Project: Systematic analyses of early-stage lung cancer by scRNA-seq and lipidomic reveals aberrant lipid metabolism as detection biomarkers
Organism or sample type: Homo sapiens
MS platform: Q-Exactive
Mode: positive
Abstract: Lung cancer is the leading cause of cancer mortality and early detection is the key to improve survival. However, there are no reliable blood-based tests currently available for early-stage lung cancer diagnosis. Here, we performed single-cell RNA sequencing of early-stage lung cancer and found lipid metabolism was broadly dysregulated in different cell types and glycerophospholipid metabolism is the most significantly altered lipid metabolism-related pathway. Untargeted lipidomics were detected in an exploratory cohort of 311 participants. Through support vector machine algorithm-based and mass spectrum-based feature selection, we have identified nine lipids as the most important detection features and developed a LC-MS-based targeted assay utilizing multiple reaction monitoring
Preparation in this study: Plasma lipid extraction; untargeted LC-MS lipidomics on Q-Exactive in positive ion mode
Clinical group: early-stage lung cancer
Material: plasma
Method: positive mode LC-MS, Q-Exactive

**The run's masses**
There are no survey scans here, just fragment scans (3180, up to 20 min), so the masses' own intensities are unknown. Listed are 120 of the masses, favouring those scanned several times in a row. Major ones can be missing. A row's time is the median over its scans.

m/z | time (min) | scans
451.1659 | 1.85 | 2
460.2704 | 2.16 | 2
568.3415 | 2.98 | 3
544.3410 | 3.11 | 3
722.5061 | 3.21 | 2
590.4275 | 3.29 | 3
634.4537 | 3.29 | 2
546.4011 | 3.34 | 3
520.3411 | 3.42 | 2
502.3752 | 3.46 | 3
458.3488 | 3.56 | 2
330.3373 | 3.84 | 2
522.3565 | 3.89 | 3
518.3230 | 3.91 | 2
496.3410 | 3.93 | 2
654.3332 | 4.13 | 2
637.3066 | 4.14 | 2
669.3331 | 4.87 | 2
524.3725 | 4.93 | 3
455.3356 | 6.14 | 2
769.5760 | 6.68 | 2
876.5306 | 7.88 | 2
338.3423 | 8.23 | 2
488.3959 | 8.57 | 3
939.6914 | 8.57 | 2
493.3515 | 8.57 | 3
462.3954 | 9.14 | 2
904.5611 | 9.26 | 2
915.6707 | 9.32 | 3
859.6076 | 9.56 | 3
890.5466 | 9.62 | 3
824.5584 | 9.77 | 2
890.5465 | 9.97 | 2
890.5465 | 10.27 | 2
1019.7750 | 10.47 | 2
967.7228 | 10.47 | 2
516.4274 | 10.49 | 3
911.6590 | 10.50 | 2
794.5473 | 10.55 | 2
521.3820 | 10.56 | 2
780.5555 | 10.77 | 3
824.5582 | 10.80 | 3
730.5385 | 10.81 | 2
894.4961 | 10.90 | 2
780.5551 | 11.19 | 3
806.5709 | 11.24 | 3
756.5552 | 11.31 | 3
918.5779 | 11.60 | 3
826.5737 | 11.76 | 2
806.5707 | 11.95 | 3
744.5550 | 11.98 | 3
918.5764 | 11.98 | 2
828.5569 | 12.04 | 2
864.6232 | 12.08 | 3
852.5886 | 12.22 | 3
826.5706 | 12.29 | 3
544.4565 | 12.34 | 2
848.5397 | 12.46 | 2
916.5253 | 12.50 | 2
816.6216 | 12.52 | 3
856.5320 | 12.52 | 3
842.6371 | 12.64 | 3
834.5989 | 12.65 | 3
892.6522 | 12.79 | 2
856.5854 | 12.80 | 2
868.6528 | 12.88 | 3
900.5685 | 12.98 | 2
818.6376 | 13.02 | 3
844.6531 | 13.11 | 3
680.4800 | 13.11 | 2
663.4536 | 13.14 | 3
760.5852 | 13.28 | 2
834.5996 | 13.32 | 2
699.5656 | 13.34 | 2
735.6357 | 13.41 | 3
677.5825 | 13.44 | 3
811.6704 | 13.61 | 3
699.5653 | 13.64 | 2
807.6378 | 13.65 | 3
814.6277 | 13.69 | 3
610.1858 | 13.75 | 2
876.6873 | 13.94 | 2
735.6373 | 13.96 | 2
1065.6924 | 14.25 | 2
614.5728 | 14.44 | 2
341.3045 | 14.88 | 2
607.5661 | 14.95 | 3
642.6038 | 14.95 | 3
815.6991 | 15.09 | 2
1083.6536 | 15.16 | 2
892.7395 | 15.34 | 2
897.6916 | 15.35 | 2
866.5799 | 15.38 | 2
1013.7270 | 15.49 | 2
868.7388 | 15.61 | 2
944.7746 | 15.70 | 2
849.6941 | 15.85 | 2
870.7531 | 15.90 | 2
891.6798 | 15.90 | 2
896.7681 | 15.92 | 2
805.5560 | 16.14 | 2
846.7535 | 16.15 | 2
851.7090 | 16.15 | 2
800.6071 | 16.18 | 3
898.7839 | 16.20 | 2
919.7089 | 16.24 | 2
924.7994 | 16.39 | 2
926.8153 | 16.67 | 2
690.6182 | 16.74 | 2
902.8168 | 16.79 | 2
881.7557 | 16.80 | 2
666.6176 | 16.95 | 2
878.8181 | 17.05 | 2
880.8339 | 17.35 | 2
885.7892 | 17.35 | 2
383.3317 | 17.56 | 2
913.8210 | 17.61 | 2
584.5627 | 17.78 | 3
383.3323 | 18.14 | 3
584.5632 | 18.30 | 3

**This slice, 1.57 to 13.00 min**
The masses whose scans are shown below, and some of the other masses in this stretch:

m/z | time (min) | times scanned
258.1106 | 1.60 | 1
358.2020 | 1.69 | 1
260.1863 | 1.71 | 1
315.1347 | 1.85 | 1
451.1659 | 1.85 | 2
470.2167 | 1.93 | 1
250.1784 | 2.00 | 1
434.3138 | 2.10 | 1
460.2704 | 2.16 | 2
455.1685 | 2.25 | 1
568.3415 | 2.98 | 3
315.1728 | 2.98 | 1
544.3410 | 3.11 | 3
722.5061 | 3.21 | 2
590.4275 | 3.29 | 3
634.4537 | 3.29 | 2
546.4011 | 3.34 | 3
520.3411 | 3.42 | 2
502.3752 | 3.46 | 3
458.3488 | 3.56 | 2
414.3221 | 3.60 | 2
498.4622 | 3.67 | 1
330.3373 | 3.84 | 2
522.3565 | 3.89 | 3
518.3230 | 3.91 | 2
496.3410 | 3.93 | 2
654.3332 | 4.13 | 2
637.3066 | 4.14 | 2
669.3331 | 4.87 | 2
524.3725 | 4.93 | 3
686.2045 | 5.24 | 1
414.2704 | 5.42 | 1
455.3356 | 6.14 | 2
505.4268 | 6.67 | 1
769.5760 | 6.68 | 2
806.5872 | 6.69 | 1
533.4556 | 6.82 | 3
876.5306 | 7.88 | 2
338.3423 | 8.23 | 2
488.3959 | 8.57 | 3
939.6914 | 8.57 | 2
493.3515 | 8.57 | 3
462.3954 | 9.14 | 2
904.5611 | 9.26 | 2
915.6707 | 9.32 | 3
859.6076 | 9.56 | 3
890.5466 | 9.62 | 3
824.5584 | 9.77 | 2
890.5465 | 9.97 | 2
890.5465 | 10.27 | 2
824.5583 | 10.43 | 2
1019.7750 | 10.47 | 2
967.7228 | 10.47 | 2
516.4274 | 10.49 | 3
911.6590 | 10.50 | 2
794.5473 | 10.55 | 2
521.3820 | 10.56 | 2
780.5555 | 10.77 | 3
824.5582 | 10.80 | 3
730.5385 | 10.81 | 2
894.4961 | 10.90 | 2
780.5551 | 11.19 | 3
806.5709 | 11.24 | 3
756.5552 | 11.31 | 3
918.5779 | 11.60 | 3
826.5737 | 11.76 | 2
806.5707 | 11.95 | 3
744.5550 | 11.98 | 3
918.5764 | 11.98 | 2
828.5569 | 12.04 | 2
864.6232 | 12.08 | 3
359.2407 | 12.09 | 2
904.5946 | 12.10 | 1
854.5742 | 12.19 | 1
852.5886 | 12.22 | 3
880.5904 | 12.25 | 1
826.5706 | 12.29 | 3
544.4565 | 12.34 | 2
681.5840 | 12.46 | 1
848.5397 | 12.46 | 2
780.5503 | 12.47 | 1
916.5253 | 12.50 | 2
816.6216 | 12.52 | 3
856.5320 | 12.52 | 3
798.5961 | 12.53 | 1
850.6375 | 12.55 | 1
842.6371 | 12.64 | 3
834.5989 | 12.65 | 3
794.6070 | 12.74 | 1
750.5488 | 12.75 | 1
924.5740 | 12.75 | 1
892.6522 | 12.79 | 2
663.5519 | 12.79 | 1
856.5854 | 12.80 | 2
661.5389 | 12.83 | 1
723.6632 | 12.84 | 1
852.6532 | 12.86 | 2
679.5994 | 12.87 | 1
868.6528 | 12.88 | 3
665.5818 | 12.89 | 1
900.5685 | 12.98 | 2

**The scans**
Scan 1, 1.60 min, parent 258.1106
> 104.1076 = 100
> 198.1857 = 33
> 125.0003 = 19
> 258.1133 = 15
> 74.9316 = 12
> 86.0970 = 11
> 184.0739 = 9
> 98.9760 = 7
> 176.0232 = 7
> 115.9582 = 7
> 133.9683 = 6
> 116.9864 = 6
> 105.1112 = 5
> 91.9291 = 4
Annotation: Composition C8H21NO6P+; not identified further. (p = 0.98). Likely class: Glycerophospholipids.
Annotated peaks: 86.0970 = C5H12N+; 104.1076 = C5H14NO+; 125.0003 = C2H6O4P+; 184.0739 = C5H15NO4P+ (C3H6O2 lost); 258.1133 = C8H21NO6P+ (precursor)

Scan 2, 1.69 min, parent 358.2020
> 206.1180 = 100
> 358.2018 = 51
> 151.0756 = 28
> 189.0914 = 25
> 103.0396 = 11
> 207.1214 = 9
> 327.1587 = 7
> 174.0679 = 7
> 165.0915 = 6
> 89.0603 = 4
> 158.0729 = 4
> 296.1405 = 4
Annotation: [M+H]+, C21H27NO4, COc1ccc(CC2c3cc(OC)c(OC)cc3CCN2C)cc1OC, Laudanosine [level 2].
Annotated peaks: 151.0756 = C9H11O2+; 165.0915 = C10H13O2+; 189.0914 = C12H13O2+; 206.1180 = C12H16NO2+; 327.1587 = C20H23O4+ (CH5N lost); 358.2018 = C21H28NO4+ (precursor)

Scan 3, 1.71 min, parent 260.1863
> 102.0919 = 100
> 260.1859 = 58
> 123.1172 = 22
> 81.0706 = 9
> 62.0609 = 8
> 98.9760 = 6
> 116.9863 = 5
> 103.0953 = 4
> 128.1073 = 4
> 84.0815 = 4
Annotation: Composition C13H26NO4+; not identified further. (p = 0.96).
Annotated peaks: 62.0609 = C2H8NO+; 81.0706 = C6H9+; 102.0919 = C5H12NO+; 123.1172 = C9H15+; 260.1859 = C13H26NO4+ (precursor)

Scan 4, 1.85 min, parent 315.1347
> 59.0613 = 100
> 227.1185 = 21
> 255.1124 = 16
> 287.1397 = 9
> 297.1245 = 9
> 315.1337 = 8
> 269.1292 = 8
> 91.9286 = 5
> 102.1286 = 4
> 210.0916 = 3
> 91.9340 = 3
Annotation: Ion formula probably C17H19N2O4+. (p = 0.72).
Annotated peaks: 59.0613 = C2H7N2+; 227.1185 = C14H15N2O+ (C3H4O3 lost); 255.1124 = C15H15N2O2+ (C2H4O2 lost); 269.1292 = C16H17N2O2+ (CH2O2 lost); 287.1397 = C16H19N2O3+ (CO lost); 297.1245 = C17H17N2O3+ (H2O lost); 315.1337 = C17H19N2O4+ (precursor)
Possible structures for C17H18N2O4 [M+H]+ (probability): C=CC1=C(C)C(=O)NC1=Cc1[nH]c(C=O)c(CCC(=O)O)c1C (0.06); DMCM, CCc1c(C(=O)OC)ncc2[nH]c3cc(OC)c(OC)cc3c12 (0.05); C=CC1=C(C)C(=Cc2[nH]c(C=O)c(CCC(=O)O)c2C)NC1=O (0.04); not listed (0.85)

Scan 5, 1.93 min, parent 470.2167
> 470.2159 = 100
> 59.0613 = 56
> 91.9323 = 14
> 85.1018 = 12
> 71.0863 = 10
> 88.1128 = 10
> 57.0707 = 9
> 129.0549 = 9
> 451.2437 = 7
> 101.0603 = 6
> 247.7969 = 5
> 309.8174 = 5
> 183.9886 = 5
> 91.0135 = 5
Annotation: Ion formula probably C24H33NNaO7+. Another ion of the same compound would help confirm this.

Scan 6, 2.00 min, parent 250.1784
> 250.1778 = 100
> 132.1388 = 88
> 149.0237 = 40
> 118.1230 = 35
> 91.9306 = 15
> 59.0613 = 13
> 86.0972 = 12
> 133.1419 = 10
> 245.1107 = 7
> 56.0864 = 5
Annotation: Ion C13H25NNaO2+, likely [M+Na]+ of C13H25NO2; structure open. Another ion of the same compound would help confirm this. (p = 0.76).
Annotated peaks: 86.0972 = C5H12N+; 118.1230 = C6H16NO+; 132.1388 = C7H18NO+; 250.1778 = C13H25NNaO2+ (precursor)

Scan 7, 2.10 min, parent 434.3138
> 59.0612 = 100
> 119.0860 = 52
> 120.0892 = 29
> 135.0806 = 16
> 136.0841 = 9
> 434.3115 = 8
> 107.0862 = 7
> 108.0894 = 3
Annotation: Small ions: 119.0860 C9H11+, 107.0862 C8H11+, 59.0612 C2H7N2+. Ranked ion formulas (unconfirmed): C23H40N5O3+ 0.35. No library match.

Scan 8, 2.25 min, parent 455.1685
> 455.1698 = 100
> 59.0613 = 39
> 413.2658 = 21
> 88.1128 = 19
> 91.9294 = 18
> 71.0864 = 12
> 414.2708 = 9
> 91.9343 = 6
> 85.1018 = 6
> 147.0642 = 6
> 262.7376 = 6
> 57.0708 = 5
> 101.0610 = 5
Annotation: Small ions: 101.0610 C5H9O2+, 88.1128 C5H14N+, 85.1018 C6H13+, 71.0864 C5H11+, 59.0613 C2H7N2+, 57.0708 C4H9+. Formula: undetermined. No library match.

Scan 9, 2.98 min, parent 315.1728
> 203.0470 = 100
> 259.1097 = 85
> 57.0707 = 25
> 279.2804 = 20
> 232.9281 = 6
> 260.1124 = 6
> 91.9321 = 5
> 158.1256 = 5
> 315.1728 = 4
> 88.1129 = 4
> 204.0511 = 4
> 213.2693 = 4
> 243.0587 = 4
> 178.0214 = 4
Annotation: Ion formula probably C16H28O4P+. Another ion of the same compound would help confirm this. (p = 0.71).
Annotated peaks: 57.0707 = C4H9+; 203.0470 = C8H12O4P+; 259.1097 = C12H20O4P+ (C4H8 lost); 315.1728 = C16H28O4P+ (precursor)

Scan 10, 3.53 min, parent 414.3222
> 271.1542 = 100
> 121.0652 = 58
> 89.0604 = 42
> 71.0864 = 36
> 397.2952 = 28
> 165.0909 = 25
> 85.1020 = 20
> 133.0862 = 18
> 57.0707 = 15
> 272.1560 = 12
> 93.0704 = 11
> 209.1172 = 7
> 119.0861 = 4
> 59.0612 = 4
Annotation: Composition C23H44NO5+; not identified further. (p = 1.00).
Annotated peaks: 57.0707 = C4H9+; 71.0864 = C5H11+; 85.1020 = C6H13+; 93.0704 = C7H9+; 119.0861 = C9H11+; 121.0652 = C8H9O+; 165.0909 = C10H13O2+; 209.1172 = C12H17O3+; 271.1542 = C14H23O5+; 397.2952 = C23H41O5+ (NH3 lost)

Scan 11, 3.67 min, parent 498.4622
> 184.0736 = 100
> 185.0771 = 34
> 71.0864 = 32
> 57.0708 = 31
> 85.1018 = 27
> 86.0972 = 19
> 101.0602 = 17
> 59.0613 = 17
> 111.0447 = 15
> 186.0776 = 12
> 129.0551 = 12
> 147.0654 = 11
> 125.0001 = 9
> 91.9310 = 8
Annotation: Small ions: 86.0972 C5H12N+, 85.1018 C6H13+, 71.0864 C5H11+, 59.0613 C2H7N2+, 57.0708 C4H9+. Formula: undetermined. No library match.

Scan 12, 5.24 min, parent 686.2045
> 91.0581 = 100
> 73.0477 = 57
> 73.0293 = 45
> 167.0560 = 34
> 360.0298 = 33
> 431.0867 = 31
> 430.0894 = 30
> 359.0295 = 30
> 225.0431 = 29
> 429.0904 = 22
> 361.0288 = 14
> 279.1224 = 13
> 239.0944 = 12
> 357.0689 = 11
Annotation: Likely siloxane background ion. (p = 0.95)

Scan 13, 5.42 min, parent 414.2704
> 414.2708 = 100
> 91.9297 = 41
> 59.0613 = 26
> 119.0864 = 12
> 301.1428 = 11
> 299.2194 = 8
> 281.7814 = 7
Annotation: Ion formula probably C24H38NaO4+. What was isolated is the M+1 isotope of that ion.

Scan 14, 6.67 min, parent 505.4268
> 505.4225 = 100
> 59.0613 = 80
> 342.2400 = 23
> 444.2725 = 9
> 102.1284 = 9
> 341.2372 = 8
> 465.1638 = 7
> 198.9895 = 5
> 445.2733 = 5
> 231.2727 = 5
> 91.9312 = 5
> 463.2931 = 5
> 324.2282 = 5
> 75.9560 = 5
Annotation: Ion formula probably C30H58NaO4+. Another ion of the same compound would help confirm this. Some main peaks are unassigned, so the spectrum may be mixed.

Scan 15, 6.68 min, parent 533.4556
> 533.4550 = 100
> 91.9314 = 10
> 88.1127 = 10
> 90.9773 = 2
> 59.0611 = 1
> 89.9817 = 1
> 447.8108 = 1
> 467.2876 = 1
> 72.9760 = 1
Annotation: Composition C32H62NaO4+; not identified further. Another ion of the same compound would help confirm this.

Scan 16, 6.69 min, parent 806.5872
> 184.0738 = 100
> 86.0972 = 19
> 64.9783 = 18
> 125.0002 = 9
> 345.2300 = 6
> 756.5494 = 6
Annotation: A weak lead: PC 35:1;O2, C43H84NO10P, [M+H]+. (p = 0.56).
Annotated peaks: 86.0972 = C5H12N+; 125.0002 = C2H6O4P+; 184.0738 = C5H15NO4P+; 345.2300 = C18H33O6+

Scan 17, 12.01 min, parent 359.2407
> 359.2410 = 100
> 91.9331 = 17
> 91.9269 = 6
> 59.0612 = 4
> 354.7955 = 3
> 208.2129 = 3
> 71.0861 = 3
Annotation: Composition C17H36NaO6+; not identified further. Another ion of the same compound would help confirm this.

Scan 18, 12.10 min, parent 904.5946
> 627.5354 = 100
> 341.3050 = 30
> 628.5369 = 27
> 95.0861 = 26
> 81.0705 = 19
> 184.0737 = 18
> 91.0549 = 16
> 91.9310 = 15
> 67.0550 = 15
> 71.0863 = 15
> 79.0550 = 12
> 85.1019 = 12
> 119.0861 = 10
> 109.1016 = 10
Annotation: [M+NH4]+ of PI 38:4, C47H83O13P (rule-based lipid annotation).
Annotated peaks: 67.0550 = C5H7+; 71.0863 = C5H11+; 79.0550 = C6H7+; 81.0705 = C6H9+; 85.1019 = C6H13+; 91.0549 = C7H7+; 95.0861 = C7H11+; 109.1016 = C8H13+; 119.0861 = C9H11+; 341.3050 = C21H41O3+; 627.5354 = C41H71O4+

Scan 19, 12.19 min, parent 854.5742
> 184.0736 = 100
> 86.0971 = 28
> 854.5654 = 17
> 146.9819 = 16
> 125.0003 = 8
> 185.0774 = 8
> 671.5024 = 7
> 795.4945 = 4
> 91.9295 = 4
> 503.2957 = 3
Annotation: [M+H]+ of PC 42:10, C50H80NO8P. (p = 0.95).
Annotated peaks: 86.0971 = C5H12N+; 125.0003 = C2H6O4P+; 184.0736 = C5H15NO4P+; 854.5654 = C50H81NO8P+ (precursor)

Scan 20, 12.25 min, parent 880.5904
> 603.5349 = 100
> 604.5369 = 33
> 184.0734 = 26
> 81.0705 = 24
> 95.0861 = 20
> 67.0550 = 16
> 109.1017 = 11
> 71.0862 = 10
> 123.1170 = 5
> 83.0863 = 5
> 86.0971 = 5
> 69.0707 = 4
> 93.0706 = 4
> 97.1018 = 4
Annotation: Composition C45H87NO13P+; not identified further. (p = 0.98). Likely class: Glycerophospholipids.
Annotated peaks: 67.0550 = C5H7+; 69.0707 = C5H9+; 71.0862 = C5H11+; 81.0705 = C6H9+; 83.0863 = C6H11+; 93.0706 = C7H9+; 95.0861 = C7H11+; 97.1018 = C7H13+; 109.1017 = C8H13+; 123.1170 = C9H15+; 184.0734 = C5H15NO4P+; 603.5349 = C39H71O4+

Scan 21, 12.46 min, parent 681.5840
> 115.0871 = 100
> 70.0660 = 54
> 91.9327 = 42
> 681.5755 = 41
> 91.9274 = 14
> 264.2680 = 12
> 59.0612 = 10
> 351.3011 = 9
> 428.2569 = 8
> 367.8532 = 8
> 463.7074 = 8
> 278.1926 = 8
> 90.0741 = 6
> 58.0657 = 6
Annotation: Ion C40H77N2O6+, likely [M+H]+ of C40H76N2O6; structure open. (p = 0.70).
Annotated peaks: 58.0657 = C3H8N+; 59.0612 = C2H7N2+; 70.0660 = C4H8N+; 115.0871 = C5H11N2O+; 264.2680 = C18H34N+; 278.1926 = C20H24N+; 351.3011 = C21H39N2O2+; 681.5755 = C40H77N2O6+ (precursor)

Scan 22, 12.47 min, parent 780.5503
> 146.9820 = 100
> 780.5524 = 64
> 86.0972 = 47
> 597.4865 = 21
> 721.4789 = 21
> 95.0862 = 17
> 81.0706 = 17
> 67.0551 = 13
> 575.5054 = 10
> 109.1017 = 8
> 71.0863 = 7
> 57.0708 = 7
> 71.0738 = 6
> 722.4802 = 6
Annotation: Composition C42H80NNaO8P+; not identified further. (p = 0.96).
Annotated peaks: 57.0708 = C4H9+; 67.0551 = C5H7+; 71.0863 = C5H11+; 81.0706 = C6H9+; 86.0972 = C5H12N+; 95.0862 = C7H11+; 109.1017 = C8H13+; 146.9820 = C2H5NaO4P+; 721.4789 = C39H71NaO8P+ (C3H9N lost); 780.5524 = C42H80NNaO8P+ (precursor)

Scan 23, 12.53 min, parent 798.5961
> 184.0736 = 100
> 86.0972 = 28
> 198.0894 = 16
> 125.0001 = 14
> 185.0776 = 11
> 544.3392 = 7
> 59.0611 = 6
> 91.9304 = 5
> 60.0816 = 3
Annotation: Ion formula probably C45H85NO8P+.
Annotated peaks: 86.0972 = C5H12N+; 125.0001 = C2H6O4P+; 184.0736 = C5H15NO4P+; 198.0894 = C6H17NO4P+; 544.3392 = C28H51NO7P+

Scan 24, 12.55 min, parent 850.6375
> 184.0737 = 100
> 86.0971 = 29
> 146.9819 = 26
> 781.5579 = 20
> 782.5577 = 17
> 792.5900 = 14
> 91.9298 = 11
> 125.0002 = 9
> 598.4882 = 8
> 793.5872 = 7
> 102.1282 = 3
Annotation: Ion C49H89NO8P+, likely [M+H]+ of C49H88NO8P; structure open. (p = 0.96).
Annotated peaks: 86.0971 = C5H12N+; 125.0002 = C2H6O4P+; 184.0737 = C5H15NO4P+; 598.4882 = C38H64NO4+; 792.5900 = C46H83NO7P+ (C3H6O lost)

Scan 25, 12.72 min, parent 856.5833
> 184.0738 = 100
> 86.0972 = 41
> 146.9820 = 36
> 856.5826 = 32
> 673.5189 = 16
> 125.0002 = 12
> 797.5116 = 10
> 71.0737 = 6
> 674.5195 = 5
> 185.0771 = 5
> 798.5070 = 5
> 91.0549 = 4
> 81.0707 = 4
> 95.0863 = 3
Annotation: Composition C48H84NNaO8P+; not identified further. (p = 0.92). Likely class: Glycerophospholipids.
Annotated peaks: 86.0972 = C5H12N+; 91.0549 = C7H7+; 146.9820 = C2H5NaO4P+; 797.5116 = C45H75NaO8P+ (C3H9N lost); 798.5070 = C44H74NNaO8P+ (C4H10 lost); 856.5826 = C48H84NNaO8P+ (precursor)

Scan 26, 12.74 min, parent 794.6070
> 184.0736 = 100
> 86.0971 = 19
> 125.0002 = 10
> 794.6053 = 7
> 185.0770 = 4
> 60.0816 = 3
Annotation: Ion C46H85NO7P+, likely [M+H]+ of C46H84NO7P; structure open. (p = 0.96). Likely class: Glycerophospholipids.
Annotated peaks: 86.0971 = C5H12N+; 125.0002 = C2H6O4P+; 184.0736 = C5H15NO4P+; 794.6053 = C46H85NO7P+ (precursor)

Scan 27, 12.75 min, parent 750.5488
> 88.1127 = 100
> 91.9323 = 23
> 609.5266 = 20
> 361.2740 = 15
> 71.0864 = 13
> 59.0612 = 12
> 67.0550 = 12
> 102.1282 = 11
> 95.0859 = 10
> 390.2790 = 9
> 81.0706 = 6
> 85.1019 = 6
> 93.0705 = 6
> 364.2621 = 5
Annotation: Ion formula probably C43H77NO7P+. This scan alone may not settle the call. (p = 0.79).
Annotated peaks: 67.0550 = C5H7+; 71.0864 = C5H11+; 81.0706 = C6H9+; 85.1019 = C6H13+; 88.1127 = C5H14N+; 93.0705 = C7H9+; 95.0859 = C7H11+; 102.1282 = C6H16N+; 361.2740 = C23H37O3+; 364.2621 = C18H39NO4P+; 609.5266 = C41H69O3+

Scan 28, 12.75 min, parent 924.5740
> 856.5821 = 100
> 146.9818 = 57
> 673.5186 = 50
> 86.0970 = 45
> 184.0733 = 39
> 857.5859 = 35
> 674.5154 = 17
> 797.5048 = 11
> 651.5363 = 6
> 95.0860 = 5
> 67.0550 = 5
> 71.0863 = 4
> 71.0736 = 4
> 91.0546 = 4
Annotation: Small ions: 95.0860 C7H11+, 86.0970 C5H12N+. Formula: undetermined. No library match.

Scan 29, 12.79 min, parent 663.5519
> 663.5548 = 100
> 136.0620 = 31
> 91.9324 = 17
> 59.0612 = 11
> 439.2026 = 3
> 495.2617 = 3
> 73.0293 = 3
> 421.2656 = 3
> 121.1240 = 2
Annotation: Small ions: 73.0293 C3H5O2+, 59.0612 C2H7N2+. Formula: undetermined. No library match.

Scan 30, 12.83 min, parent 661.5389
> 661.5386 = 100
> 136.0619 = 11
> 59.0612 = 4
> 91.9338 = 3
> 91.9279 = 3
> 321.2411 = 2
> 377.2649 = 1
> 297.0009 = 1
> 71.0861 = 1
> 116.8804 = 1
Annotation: Ion formula probably C39H74NaO6+. This scan alone may not settle the call.

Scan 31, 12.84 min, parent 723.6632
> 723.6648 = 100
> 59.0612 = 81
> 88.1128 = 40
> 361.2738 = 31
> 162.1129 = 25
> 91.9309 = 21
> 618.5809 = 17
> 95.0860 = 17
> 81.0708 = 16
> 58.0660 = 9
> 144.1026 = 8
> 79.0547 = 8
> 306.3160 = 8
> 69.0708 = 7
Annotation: Small ions: 95.0860 C7H11+, 88.1128 C5H14N+, 81.0708 C6H9+, 79.0547 C6H7+, 69.0708 C5H9+, 59.0612 C2H7N2+, 58.0660 C3H8N+. Ranked ion formulas (unconfirmed): C44H87N2O5+ 0.15. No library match.

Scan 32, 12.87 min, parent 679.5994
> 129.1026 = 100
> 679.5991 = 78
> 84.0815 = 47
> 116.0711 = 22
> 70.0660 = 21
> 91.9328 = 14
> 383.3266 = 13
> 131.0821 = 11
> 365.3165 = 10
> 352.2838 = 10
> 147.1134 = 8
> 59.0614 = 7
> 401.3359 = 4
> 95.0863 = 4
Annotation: Ion formula probably C41H79N2O5+. (p = 0.72). Likely class: Carboxylic acids and derivatives. This scan alone may not settle the call.
Annotated peaks: 59.0614 = C2H7N2+; 70.0660 = C4H8N+; 84.0815 = C5H10N+; 116.0711 = C5H10NO2+; 129.1026 = C6H13N2O+; 131.0821 = C5H11N2O2+; 147.1134 = C6H15N2O2+; 352.2838 = C21H38NO3+; 365.3165 = C22H41N2O2+; 383.3266 = C22H43N2O3+; 679.5991 = C41H79N2O5+ (precursor)
Possible structures for C41H78N2O5 [M+H]+ (probability): CCCCCCCCCC=CCCCCCCCC(=O)OC(CCCCCCCC)CCCCCCCC(=O)NC(CCCN)C(=O)O (0.08); CCCCCCCCC=CCCCCCCCC(=O)OC(CCCCCCCCCCCCCCC)CC(=O)NC(CCCN)C(=O)O (in silico) (0.04); not listed (0.88)

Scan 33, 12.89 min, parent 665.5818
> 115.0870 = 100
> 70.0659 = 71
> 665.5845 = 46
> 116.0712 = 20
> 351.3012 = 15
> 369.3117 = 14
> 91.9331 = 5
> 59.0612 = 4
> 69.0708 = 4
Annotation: Ion C40H77N2O5+, likely [M+H]+ of C40H76N2O5; structure open. (p = 0.95). Likely class: Carboxylic acids and derivatives.
Annotated peaks: 59.0612 = C2H7N2+; 70.0659 = C4H8N+; 115.0870 = C5H11N2O+; 116.0712 = C5H10NO2+; 351.3012 = C21H39N2O2+; 369.3117 = C21H41N2O3+; 665.5845 = C40H77N2O5+ (precursor)
Possible structures for C40H76N2O5 [M+H]+ (probability): CCCCCCCCCCCCCC(CC(=O)NC(CCCN)C(=O)O)OC(=O)CCCCCCCCCC1CC1CCCCCC (0.47); CCCCCCCCCC=CCCCCCCCC(=O)OC(CCCCCCCC)CCCCCCC(=O)NC(CCCN)C(=O)O (0.12); CCCCCCC=CCCCCCCCC(=O)OC(CCCCCCCCCC)CCCCCCCC(=O)NC(CCCN)C(=O)O (0.03); not listed (0.38)

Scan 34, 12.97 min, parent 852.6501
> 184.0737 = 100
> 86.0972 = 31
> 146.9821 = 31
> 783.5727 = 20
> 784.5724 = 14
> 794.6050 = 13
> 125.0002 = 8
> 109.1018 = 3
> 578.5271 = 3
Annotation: Ion formula probably C49H91NO8P+.
Annotated peaks: 86.0972 = C5H12N+; 125.0002 = C2H6O4P+; 184.0737 = C5H15NO4P+; 794.6050 = C46H85NO7P+ (C3H6O lost)

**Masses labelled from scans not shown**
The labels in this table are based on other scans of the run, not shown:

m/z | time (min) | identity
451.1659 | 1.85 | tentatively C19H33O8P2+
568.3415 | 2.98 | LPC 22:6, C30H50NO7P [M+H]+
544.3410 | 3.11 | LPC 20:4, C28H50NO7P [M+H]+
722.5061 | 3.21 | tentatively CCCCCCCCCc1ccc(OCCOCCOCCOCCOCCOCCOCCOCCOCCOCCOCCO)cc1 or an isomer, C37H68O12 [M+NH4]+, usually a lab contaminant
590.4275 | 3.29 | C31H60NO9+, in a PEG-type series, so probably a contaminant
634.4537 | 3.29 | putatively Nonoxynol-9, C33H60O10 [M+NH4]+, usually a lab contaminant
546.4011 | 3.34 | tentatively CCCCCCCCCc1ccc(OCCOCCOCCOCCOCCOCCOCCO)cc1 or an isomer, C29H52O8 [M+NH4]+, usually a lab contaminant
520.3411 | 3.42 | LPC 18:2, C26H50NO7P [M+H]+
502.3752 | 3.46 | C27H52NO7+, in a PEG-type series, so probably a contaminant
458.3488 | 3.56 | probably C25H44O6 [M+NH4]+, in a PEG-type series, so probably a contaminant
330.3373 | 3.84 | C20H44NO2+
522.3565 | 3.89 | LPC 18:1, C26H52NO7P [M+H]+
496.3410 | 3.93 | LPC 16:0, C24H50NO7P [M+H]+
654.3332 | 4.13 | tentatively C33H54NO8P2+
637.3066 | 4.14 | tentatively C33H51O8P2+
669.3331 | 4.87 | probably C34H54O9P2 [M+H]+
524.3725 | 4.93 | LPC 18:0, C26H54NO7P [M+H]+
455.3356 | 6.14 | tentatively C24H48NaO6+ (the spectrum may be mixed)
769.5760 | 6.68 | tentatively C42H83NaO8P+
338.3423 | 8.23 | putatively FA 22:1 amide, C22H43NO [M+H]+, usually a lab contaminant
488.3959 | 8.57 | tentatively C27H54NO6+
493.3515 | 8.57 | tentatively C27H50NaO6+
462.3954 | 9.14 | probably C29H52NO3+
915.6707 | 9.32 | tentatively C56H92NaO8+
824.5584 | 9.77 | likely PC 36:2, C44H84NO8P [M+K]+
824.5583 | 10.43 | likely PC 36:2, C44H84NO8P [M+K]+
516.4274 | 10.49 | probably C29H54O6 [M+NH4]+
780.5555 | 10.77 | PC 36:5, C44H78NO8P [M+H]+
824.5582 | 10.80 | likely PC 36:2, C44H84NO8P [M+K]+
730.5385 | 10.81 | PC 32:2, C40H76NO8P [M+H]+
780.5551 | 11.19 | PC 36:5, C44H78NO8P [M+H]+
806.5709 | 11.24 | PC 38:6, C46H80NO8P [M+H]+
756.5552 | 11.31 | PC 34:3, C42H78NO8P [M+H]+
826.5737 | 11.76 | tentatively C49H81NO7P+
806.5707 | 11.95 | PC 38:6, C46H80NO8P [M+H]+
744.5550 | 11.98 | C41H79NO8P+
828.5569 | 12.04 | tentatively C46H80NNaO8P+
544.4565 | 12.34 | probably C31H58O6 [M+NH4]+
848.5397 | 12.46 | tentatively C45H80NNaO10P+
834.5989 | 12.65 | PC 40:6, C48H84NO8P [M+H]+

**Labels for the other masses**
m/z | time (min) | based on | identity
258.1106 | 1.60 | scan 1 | C8H21NO6P+
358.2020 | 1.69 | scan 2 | putatively Laudanosine, C21H27NO4 [M+H]+
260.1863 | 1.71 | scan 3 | C13H26NO4+
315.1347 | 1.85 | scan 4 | tentatively C17H19N2O4+
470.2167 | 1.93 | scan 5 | tentatively C24H33NNaO7+
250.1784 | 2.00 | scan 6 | probably C13H25NO2 [M+Na]+
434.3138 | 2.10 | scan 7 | unassigned
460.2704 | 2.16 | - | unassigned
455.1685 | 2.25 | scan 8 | unassigned
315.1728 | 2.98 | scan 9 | tentatively C16H28O4P+
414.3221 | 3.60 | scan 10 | C23H44NO5+, in a PEG-type series, so probably a contaminant
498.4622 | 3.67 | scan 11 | unassigned
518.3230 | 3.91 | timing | probably [M+Na]+ of the molecule that gives 496.3410 (LPC 16:0)
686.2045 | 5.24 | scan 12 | probably a siloxane background ion
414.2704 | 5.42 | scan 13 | perhaps an isotope peak of C24H38NaO4+
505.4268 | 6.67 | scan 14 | tentatively C30H58NaO4+ (the spectrum may be mixed)
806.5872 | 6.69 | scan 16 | tentatively PC 35:1;O2, C43H84NO10P [M+H]+
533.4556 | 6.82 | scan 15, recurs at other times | probably C32H62NaO4+ (perhaps background, or a peak's tail)
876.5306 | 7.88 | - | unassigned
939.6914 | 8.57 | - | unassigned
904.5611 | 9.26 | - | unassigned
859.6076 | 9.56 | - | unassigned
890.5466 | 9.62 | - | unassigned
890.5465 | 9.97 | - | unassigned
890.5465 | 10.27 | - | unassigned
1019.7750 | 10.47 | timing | probably [2M+Na]+ of the molecule that gives 516.4274 (C29H54O6)
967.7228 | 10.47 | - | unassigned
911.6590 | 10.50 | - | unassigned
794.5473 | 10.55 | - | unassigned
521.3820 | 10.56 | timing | probably [M+Na]+ of the molecule that gives 516.4274 (C29H54O6)
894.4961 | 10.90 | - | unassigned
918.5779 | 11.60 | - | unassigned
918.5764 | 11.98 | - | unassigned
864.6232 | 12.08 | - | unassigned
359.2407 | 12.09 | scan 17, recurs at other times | probably C17H36NaO6+ (perhaps background, or a peak's tail)
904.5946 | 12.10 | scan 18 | PI 38:4, C47H83O13P [M+NH4]+
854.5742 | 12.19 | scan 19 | PC 42:10, C50H80NO8P [M+H]+
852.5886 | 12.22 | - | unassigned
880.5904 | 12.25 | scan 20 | C45H87NO13P+
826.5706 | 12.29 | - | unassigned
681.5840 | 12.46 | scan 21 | probably C40H76N2O6 [M+H]+
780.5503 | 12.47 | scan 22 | C42H80NNaO8P+
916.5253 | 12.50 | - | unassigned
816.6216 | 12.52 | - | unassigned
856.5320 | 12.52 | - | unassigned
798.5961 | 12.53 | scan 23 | tentatively C45H85NO8P+
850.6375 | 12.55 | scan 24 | probably C49H88NO8P [M+H]+
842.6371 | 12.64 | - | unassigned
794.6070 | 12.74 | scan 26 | probably C46H84NO7P [M+H]+
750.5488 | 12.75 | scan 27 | tentatively C43H77NO7P+
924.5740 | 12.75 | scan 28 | unassigned
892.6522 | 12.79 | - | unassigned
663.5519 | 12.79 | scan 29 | unassigned
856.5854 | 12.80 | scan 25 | C48H84NNaO8P+
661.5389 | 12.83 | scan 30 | tentatively C39H74NaO6+
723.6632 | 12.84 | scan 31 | unassigned
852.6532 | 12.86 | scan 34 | tentatively C49H91NO8P+
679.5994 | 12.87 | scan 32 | tentatively C41H79N2O5+
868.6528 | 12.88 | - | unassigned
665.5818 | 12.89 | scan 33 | probably C40H76N2O5 [M+H]+
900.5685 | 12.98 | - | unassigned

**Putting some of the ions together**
- At 3.93 min, 2 masses probably come from one molecule, LPC 16:0 (C24H50NO7P): 496.3410 [M+H]+ and 518.3230 [M+Na]+.
- At 10.49 min, 3 masses probably come from one molecule, C29H54O6: 516.4274 [M+NH4]+, 521.3820 [M+Na]+ and 1019.7750 [2M+Na]+.